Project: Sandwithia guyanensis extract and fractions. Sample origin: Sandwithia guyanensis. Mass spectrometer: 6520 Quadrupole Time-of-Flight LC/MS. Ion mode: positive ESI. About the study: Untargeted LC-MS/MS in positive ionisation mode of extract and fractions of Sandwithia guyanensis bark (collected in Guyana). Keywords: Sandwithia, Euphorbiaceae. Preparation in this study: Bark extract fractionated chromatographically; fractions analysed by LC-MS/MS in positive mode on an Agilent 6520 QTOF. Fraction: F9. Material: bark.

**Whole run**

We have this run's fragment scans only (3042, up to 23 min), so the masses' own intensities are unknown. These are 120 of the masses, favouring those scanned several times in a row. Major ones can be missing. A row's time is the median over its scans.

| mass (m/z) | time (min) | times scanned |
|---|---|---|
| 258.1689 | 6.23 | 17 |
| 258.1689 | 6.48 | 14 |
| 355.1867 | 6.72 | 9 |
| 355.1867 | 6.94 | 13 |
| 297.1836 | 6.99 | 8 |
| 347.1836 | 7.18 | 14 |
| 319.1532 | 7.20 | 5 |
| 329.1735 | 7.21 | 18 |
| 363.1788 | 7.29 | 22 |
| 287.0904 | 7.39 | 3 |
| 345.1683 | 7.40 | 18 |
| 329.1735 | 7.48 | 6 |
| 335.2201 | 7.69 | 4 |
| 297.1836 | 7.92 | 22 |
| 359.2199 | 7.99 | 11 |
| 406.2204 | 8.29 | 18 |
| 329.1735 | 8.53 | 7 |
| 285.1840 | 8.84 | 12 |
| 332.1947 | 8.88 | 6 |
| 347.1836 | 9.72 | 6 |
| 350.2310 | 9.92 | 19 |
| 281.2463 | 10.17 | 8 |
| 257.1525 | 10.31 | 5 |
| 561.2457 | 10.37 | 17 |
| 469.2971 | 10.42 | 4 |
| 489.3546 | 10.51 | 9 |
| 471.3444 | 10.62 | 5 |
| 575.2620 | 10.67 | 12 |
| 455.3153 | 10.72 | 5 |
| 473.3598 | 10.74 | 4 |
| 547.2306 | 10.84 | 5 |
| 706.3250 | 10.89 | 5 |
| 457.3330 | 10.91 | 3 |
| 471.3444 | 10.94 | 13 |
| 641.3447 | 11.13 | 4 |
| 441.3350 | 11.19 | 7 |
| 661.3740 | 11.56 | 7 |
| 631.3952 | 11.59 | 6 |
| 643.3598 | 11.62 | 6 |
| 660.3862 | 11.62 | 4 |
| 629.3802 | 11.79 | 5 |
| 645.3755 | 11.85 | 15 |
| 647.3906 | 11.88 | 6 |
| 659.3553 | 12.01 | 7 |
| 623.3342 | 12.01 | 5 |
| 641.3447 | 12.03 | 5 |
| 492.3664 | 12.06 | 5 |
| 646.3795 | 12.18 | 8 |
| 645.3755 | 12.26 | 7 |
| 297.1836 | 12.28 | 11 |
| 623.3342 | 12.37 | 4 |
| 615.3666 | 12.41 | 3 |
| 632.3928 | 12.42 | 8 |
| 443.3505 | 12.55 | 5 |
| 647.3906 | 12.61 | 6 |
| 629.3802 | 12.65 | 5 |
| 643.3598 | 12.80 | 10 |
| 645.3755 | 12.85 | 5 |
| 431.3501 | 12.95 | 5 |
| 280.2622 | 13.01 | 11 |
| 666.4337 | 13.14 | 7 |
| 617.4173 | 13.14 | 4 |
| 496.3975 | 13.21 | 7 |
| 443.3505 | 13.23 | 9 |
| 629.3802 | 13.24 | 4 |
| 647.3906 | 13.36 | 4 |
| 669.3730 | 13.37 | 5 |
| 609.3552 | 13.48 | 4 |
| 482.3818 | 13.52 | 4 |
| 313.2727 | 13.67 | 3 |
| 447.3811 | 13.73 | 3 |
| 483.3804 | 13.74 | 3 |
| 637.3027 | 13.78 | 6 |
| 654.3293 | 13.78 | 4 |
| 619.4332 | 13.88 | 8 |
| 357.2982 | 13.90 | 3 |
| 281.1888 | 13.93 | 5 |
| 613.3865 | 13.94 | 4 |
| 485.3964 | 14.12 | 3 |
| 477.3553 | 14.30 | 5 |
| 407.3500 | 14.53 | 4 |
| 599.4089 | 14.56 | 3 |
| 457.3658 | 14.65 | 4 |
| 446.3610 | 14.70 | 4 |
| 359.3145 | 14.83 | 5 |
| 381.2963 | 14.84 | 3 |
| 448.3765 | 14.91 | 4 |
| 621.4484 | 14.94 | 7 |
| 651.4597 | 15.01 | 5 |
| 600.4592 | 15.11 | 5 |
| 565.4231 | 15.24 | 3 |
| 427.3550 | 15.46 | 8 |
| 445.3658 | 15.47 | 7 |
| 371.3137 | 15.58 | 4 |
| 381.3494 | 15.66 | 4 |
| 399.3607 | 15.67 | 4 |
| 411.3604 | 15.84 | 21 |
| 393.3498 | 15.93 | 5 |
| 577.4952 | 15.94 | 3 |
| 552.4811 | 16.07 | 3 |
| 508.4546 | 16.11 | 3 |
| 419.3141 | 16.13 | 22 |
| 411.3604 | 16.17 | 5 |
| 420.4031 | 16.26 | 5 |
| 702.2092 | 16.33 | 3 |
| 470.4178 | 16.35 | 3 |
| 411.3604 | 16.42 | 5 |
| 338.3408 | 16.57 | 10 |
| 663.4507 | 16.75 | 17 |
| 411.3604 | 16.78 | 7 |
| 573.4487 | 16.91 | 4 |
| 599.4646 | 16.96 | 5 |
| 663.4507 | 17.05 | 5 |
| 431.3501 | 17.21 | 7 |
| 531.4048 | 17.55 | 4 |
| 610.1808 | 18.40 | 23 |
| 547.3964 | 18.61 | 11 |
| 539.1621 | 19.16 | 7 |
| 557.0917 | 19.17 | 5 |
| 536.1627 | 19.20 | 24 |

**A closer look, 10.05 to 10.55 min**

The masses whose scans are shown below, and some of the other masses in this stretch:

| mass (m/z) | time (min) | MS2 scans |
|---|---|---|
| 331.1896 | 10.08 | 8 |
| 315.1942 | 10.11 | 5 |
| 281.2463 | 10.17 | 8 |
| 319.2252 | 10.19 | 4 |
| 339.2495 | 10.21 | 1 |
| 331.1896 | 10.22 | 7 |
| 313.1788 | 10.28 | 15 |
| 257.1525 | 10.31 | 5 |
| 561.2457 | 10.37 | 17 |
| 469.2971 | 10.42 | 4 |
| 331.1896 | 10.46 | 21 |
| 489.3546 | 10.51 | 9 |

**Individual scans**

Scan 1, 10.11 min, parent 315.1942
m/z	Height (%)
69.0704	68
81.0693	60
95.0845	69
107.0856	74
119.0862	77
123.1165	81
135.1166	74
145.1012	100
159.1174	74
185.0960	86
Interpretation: The ion is C20H27O3+.
Annotated peaks: m/z 185.0960 C13H13O+; m/z 159.1174 C12H15+; m/z 145.1012 C11H13+; m/z 135.1166 C10H15+; m/z 123.1165 C9H15+; m/z 119.0862 C9H11+; m/z 107.0856 C8H11+; m/z 81.0693 C6H9+; m/z 69.0704 C5H9+

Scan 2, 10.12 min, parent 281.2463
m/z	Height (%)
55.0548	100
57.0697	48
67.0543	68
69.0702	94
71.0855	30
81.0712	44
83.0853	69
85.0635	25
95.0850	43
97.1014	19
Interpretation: The ion is C18H33O2+. Likely class: Fatty Acyls.
Annotated peaks: m/z 97.1014 C7H13+; m/z 95.0850 C7H11+; m/z 83.0853 C6H11+; m/z 71.0855 C5H11+; m/z 69.0702 C5H9+; m/z 67.0543 C5H7+; m/z 57.0697 C4H9+; m/z 55.0548 C4H7+

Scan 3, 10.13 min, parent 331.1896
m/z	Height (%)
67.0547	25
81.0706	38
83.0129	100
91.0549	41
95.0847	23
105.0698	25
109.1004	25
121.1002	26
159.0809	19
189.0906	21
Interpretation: Ion C20H27O4+, likely [M+H]+ of C20H26O4; structure open.
Annotated peaks: m/z 189.0906 C12H13O2+; m/z 159.0809 C11H11O+; m/z 109.1004 C8H13+; m/z 105.0698 C8H9+; m/z 95.0847 C7H11+; m/z 91.0549 C7H7+; m/z 83.0129 C4H3O2+; m/z 81.0706 C6H9+; m/z 67.0547 C5H7+

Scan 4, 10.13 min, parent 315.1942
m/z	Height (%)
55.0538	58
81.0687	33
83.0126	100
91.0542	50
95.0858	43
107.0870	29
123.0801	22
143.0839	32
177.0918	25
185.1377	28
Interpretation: The ion is C20H27O3+.
Annotated peaks: m/z 177.0918 C11H13O2+; m/z 123.0801 C8H11O+; m/z 95.0858 C7H11+; m/z 91.0542 C7H7+; m/z 83.0126 C4H3O2+; m/z 55.0538 C4H7+

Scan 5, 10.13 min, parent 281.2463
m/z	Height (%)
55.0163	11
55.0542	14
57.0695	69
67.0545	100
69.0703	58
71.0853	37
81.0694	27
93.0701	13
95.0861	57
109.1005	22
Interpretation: The ion is C18H33O2+. Likely class: Fatty Acyls.
Annotated peaks: m/z 109.1005 C8H13+; m/z 95.0861 C7H11+; m/z 93.0701 C7H9+; m/z 81.0694 C6H9+; m/z 71.0853 C5H11+; m/z 69.0703 C5H9+; m/z 67.0545 C5H7+; m/z 57.0695 C4H9+; m/z 55.0542 C4H7+

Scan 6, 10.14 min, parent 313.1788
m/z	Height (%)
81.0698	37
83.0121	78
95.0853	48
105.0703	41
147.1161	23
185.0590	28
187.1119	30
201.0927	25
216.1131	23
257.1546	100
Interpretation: The ion is C20H25O3+.
Annotated peaks: m/z 257.1546 C17H21O2+ loss of C3H4O; m/z 187.1119 C13H15O+; m/z 185.0590 C12H9O2+; m/z 147.1161 C11H15+; m/z 105.0703 C8H9+; m/z 95.0853 C7H11+; m/z 83.0121 C4H3O2+; m/z 81.0698 C6H9+

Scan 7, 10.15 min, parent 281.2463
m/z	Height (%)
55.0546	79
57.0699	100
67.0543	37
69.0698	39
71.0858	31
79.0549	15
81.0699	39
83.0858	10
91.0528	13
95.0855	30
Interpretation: The ion is C18H33O2+. Likely class: Fatty Acyls.
Annotated peaks: m/z 95.0855 C7H11+; m/z 83.0858 C6H11+; m/z 81.0699 C6H9+; m/z 79.0549 C6H7+; m/z 71.0858 C5H11+; m/z 69.0698 C5H9+; m/z 67.0543 C5H7+; m/z 57.0699 C4H9+; m/z 55.0546 C4H7+

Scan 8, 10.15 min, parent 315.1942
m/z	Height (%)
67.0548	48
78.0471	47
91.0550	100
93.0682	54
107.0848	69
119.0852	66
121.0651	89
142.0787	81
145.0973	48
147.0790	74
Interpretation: The ion is C20H27O3+.
Annotated peaks: m/z 142.0787 C11H10+•; m/z 121.0651 C8H9O+; m/z 119.0852 C9H11+; m/z 107.0848 C8H11+; m/z 91.0550 C7H7+; m/z 78.0471 C6H6+•; m/z 67.0548 C5H7+

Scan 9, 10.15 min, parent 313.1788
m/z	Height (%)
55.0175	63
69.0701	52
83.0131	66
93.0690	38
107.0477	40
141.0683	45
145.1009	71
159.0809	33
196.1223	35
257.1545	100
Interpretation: The ion is C20H25O3+.
Annotated peaks: m/z 257.1545 C17H21O2+ loss of C3H4O; m/z 159.0809 C11H11O+; m/z 145.1009 C11H13+; m/z 93.0690 C7H9+; m/z 83.0131 C4H3O2+; m/z 69.0701 C5H9+; m/z 55.0175 C3H3O+

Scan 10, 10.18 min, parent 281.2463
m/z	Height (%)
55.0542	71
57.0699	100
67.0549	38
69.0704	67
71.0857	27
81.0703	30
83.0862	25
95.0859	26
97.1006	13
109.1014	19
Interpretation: The ion is C18H33O2+. Likely class: Fatty Acyls.
Annotated peaks: m/z 109.1014 C8H13+; m/z 97.1006 C7H13+; m/z 95.0859 C7H11+; m/z 83.0862 C6H11+; m/z 81.0703 C6H9+; m/z 71.0857 C5H11+; m/z 69.0704 C5H9+; m/z 67.0549 C5H7+; m/z 57.0699 C4H9+; m/z 55.0542 C4H7+

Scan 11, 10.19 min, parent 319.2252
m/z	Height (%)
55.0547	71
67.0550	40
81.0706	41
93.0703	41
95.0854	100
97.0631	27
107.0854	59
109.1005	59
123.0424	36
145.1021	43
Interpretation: Ion C20H31O3+, likely [M+H]+ of C20H30O3; structure open.
Annotated peaks: m/z 145.1021 C11H13+; m/z 109.1005 C8H13+; m/z 107.0854 C8H11+; m/z 95.0854 C7H11+; m/z 93.0703 C7H9+; m/z 81.0706 C6H9+; m/z 67.0550 C5H7+; m/z 55.0547 C4H7+

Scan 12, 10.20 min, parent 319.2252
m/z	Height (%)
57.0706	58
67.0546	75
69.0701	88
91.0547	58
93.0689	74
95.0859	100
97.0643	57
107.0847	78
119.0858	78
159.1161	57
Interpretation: The ion is C20H31O3+.
Annotated peaks: m/z 159.1161 C12H15+; m/z 119.0858 C9H11+; m/z 107.0847 C8H11+; m/z 97.0643 C6H9O+; m/z 95.0859 C7H11+; m/z 93.0689 C7H9+; m/z 91.0547 C7H7+; m/z 69.0701 C5H9+; m/z 67.0546 C5H7+; m/z 57.0706 C4H9+

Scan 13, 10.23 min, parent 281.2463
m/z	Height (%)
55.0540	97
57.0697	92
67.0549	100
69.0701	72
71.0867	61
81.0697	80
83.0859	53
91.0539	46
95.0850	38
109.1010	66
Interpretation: The ion is C18H33O2+.
Annotated peaks: m/z 109.1010 C8H13+; m/z 95.0850 C7H11+; m/z 91.0539 C7H7+; m/z 83.0859 C6H11+; m/z 81.0697 C6H9+; m/z 69.0701 C5H9+; m/z 67.0549 C5H7+; m/z 57.0697 C4H9+; m/z 55.0540 C4H7+

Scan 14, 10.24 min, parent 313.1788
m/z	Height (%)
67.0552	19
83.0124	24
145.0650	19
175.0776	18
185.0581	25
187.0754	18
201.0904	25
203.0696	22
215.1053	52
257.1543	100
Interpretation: The ion is C20H25O3+.
Annotated peaks: m/z 257.1543 C17H21O2+ loss of C3H4O; m/z 203.0696 C12H11O3+; m/z 201.0904 C13H13O2+; m/z 187.0754 C12H11O2+; m/z 145.0650 C10H9O+; m/z 83.0124 C4H3O2+; m/z 67.0552 C5H7+

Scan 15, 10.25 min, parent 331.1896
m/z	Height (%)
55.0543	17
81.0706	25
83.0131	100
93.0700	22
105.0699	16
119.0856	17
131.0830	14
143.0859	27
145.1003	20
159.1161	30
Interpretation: The ion is C20H27O4+.
Annotated peaks: m/z 159.1161 C12H15+; m/z 145.1003 C11H13+; m/z 143.0859 C11H11+; m/z 119.0856 C9H11+; m/z 105.0699 C8H9+; m/z 93.0700 C7H9+; m/z 83.0131 C4H3O2+; m/z 81.0706 C6H9+; m/z 55.0543 C4H7+

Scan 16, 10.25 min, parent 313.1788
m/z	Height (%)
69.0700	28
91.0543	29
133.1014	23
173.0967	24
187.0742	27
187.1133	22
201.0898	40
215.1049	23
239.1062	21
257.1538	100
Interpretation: The ion is C20H25O3+.
Annotated peaks: m/z 257.1538 C17H21O2+ loss of C3H4O; m/z 239.1062 C16H15O2+ loss of C4H10O; m/z 173.0967 C12H13O+; m/z 133.1014 C10H13+; m/z 91.0543 C7H7+; m/z 69.0700 C5H9+

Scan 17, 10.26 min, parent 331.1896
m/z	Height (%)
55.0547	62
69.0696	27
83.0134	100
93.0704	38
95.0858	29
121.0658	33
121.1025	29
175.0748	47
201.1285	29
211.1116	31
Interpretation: The ion is C20H27O4+.
Annotated peaks: m/z 211.1116 C15H15O+; m/z 175.0748 C11H11O2+; m/z 121.0658 C8H9O+; m/z 95.0858 C7H11+; m/z 93.0704 C7H9+; m/z 83.0134 C4H3O2+; m/z 69.0696 C5H9+; m/z 55.0547 C4H7+

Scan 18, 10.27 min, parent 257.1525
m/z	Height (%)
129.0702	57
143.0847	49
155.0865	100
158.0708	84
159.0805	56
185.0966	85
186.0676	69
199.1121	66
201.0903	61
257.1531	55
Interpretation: The ion is C17H21O2+.
Annotated peaks: m/z 257.1531 C17H21O2+ (precursor); m/z 201.0903 C13H13O2+ loss of C4H8; m/z 199.1121 C14H15O+ loss of C3H6O; m/z 186.0676 C12H10O2+•; m/z 185.0966 C13H13O+ loss of C4H8O; m/z 159.0805 C11H11O+ loss of C6H10O; m/z 155.0865 C12H11+; m/z 143.0847 C11H11+; m/z 129.0702 C10H9+

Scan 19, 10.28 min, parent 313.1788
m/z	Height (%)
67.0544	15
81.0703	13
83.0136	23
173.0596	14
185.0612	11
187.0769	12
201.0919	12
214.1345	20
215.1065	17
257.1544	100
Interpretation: The ion is C20H25O3+.
Annotated peaks: m/z 257.1544 C17H21O2+ loss of C3H4O; m/z 215.1065 C14H15O2+ loss of C6H10O; m/z 214.1345 C15H18O+•; m/z 201.0919 C13H13O2+; m/z 173.0596 C11H9O2+; m/z 83.0136 C4H3O2+; m/z 81.0703 C6H9+; m/z 67.0544 C5H7+

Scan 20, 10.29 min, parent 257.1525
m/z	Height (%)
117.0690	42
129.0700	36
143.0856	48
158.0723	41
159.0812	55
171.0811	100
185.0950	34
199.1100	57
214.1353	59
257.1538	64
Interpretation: The ion is C17H21O2+.
Annotated peaks: m/z 257.1538 C17H21O2+ (precursor); m/z 214.1353 C15H18O+•; m/z 171.0811 C12H11O+ loss of C5H10O; m/z 159.0812 C11H11O+ loss of C6H10O; m/z 158.0723 C11H10O+•; m/z 143.0856 C11H11+; m/z 129.0700 C10H9+; m/z 117.0690 C9H9+
Possible structures for C17H20O2 [M+H]+ (probability): 0.07 7-hydroxy-4-methyl-9a-propyl-2,9-dihydro-1H-fluoren-3-one, CCCC12CCC(=O)C(C)=C1c1ccc(O)cc1C2; 0.04 CCC1=C2c3ccc(O)cc3CCC2(CC)CC1=O; 0.03 COc1ccc2c(c1)CCC1=CC(=O)C(C)CC12C; 0.86 other

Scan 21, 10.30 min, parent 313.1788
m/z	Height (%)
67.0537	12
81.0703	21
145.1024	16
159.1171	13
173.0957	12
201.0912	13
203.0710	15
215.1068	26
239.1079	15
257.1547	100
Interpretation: The ion is C20H25O3+.
Annotated peaks: m/z 257.1547 C17H21O2+ loss of C3H4O; m/z 215.1068 C14H15O2+ loss of C6H10O; m/z 203.0710 C12H11O3+; m/z 201.0912 C13H13O2+; m/z 173.0957 C12H13O+; m/z 159.1171 C12H15+; m/z 81.0703 C6H9+; m/z 67.0537 C5H7+

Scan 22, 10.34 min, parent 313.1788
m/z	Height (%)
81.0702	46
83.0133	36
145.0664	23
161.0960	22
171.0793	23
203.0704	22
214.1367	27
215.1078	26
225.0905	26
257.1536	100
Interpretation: The ion is C20H25O3+.
Annotated peaks: m/z 257.1536 C17H21O2+ loss of C3H4O; m/z 225.0905 C15H13O2+ loss of C5H12O; m/z 203.0704 C12H11O3+; m/z 161.0960 C11H13O+; m/z 83.0133 C4H3O2+; m/z 81.0702 C6H9+

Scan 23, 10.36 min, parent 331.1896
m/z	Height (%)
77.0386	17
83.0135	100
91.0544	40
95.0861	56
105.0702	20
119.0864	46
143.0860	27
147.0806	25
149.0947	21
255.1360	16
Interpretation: The ion is C20H27O4+.
Annotated peaks: m/z 147.0806 C10H11O+; m/z 143.0860 C11H11+; m/z 119.0864 C9H11+; m/z 105.0702 C8H9+; m/z 95.0861 C7H11+; m/z 91.0544 C7H7+; m/z 83.0135 C4H3O2+; m/z 77.0386 C6H5+

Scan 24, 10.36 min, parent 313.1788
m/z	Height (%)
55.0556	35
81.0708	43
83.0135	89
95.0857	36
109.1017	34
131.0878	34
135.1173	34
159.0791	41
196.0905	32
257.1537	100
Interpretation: The ion is C20H25O3+.
Annotated peaks: m/z 257.1537 C17H21O2+ loss of C3H4O; m/z 135.1173 C10H15+; m/z 109.1017 C8H13+; m/z 95.0857 C7H11+; m/z 83.0135 C4H3O2+; m/z 81.0708 C6H9+

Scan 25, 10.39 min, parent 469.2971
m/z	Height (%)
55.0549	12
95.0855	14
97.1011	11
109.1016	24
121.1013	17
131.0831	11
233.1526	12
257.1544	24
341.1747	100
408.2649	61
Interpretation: Small ions: 121.1013 C9H13+, 109.1016 C8H13+, 97.1011 C7H13+, 95.0855 C7H11+, 55.0549 C4H7+. Formula: undetermined. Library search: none.

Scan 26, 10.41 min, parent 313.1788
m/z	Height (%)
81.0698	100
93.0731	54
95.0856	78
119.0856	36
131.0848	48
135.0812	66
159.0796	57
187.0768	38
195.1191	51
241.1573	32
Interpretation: The ion is C20H25O3+.
Annotated peaks: m/z 159.0796 C11H11O+; m/z 135.0812 C9H11O+; m/z 131.0848 C10H11+; m/z 119.0856 C9H11+; m/z 95.0856 C7H11+; m/z 81.0698 C6H9+

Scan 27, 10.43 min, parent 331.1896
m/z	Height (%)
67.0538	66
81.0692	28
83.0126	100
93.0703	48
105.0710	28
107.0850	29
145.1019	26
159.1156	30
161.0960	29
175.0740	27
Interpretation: The ion is C20H27O4+.
Annotated peaks: m/z 161.0960 C11H13O+; m/z 145.1019 C11H13+; m/z 107.0850 C8H11+; m/z 93.0703 C7H9+; m/z 83.0126 C4H3O2+; m/z 81.0692 C6H9+; m/z 67.0538 C5H7+

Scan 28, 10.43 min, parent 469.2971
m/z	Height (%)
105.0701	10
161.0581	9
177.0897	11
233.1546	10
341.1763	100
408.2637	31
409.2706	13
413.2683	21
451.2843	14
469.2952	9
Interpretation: Small ions: 105.0701 C8H9+. Formula: undetermined. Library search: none.

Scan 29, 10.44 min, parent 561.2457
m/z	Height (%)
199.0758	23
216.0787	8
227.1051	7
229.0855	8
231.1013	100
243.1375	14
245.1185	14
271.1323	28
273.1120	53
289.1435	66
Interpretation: Candidate ion formulas, none certain: C25H41N2O10S+ 0.33. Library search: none.

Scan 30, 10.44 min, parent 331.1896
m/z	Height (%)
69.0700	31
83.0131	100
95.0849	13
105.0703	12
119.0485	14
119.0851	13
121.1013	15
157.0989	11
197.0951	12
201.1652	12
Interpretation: Ion C20H27O4+, likely [M+H]+ of C20H26O4; structure open.
Annotated peaks: m/z 121.1013 C9H13+; m/z 119.0851 C9H11+; m/z 119.0485 C8H7O+; m/z 105.0703 C8H9+; m/z 95.0849 C7H11+; m/z 83.0131 C4H3O2+; m/z 69.0700 C5H9+

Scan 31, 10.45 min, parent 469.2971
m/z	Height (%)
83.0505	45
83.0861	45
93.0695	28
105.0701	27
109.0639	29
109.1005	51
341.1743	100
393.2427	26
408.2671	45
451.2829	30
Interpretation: Small ions: 109.1005 C8H13+, 105.0701 C8H9+, 93.0695 C7H9+, 83.0861 C6H11+. Formula: undetermined. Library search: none.

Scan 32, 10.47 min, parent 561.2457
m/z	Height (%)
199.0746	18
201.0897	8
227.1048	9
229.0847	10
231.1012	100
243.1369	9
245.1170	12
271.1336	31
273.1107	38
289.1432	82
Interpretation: Candidate ion formulas, none certain: C30H39N2NaO5P+ 0.11. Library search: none.

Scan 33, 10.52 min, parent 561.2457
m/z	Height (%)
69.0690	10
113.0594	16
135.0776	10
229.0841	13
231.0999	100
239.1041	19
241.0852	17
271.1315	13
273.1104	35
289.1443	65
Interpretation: Candidate ion formulas, none certain: C28H42NaO8S+ 0.10. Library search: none.

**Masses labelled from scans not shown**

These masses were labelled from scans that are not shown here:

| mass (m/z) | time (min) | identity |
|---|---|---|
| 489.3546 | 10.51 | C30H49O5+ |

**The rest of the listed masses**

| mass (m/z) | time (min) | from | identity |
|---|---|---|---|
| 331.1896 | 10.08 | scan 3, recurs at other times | probably C20H26O4 [M+H]+ (perhaps background, or a peak's tail) |
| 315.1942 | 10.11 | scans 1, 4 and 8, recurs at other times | C20H27O3+ (perhaps background, or a peak's tail) |
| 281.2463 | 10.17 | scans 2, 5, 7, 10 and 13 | C18H33O2+ |
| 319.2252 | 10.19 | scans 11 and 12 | probably C20H30O3 [M+H]+ |
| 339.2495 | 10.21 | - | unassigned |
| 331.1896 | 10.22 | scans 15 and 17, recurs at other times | C20H27O4+ (perhaps background, or a peak's tail) |
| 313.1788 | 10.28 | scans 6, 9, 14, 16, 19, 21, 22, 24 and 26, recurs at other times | C20H25O3+ (perhaps background, or a peak's tail) |
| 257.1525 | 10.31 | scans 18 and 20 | C17H21O2+ |
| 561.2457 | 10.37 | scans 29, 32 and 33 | unassigned |
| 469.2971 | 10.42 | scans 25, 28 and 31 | unassigned |
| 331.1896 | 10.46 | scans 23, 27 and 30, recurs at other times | probably C20H26O4 [M+H]+ (perhaps background, or a peak's tail) |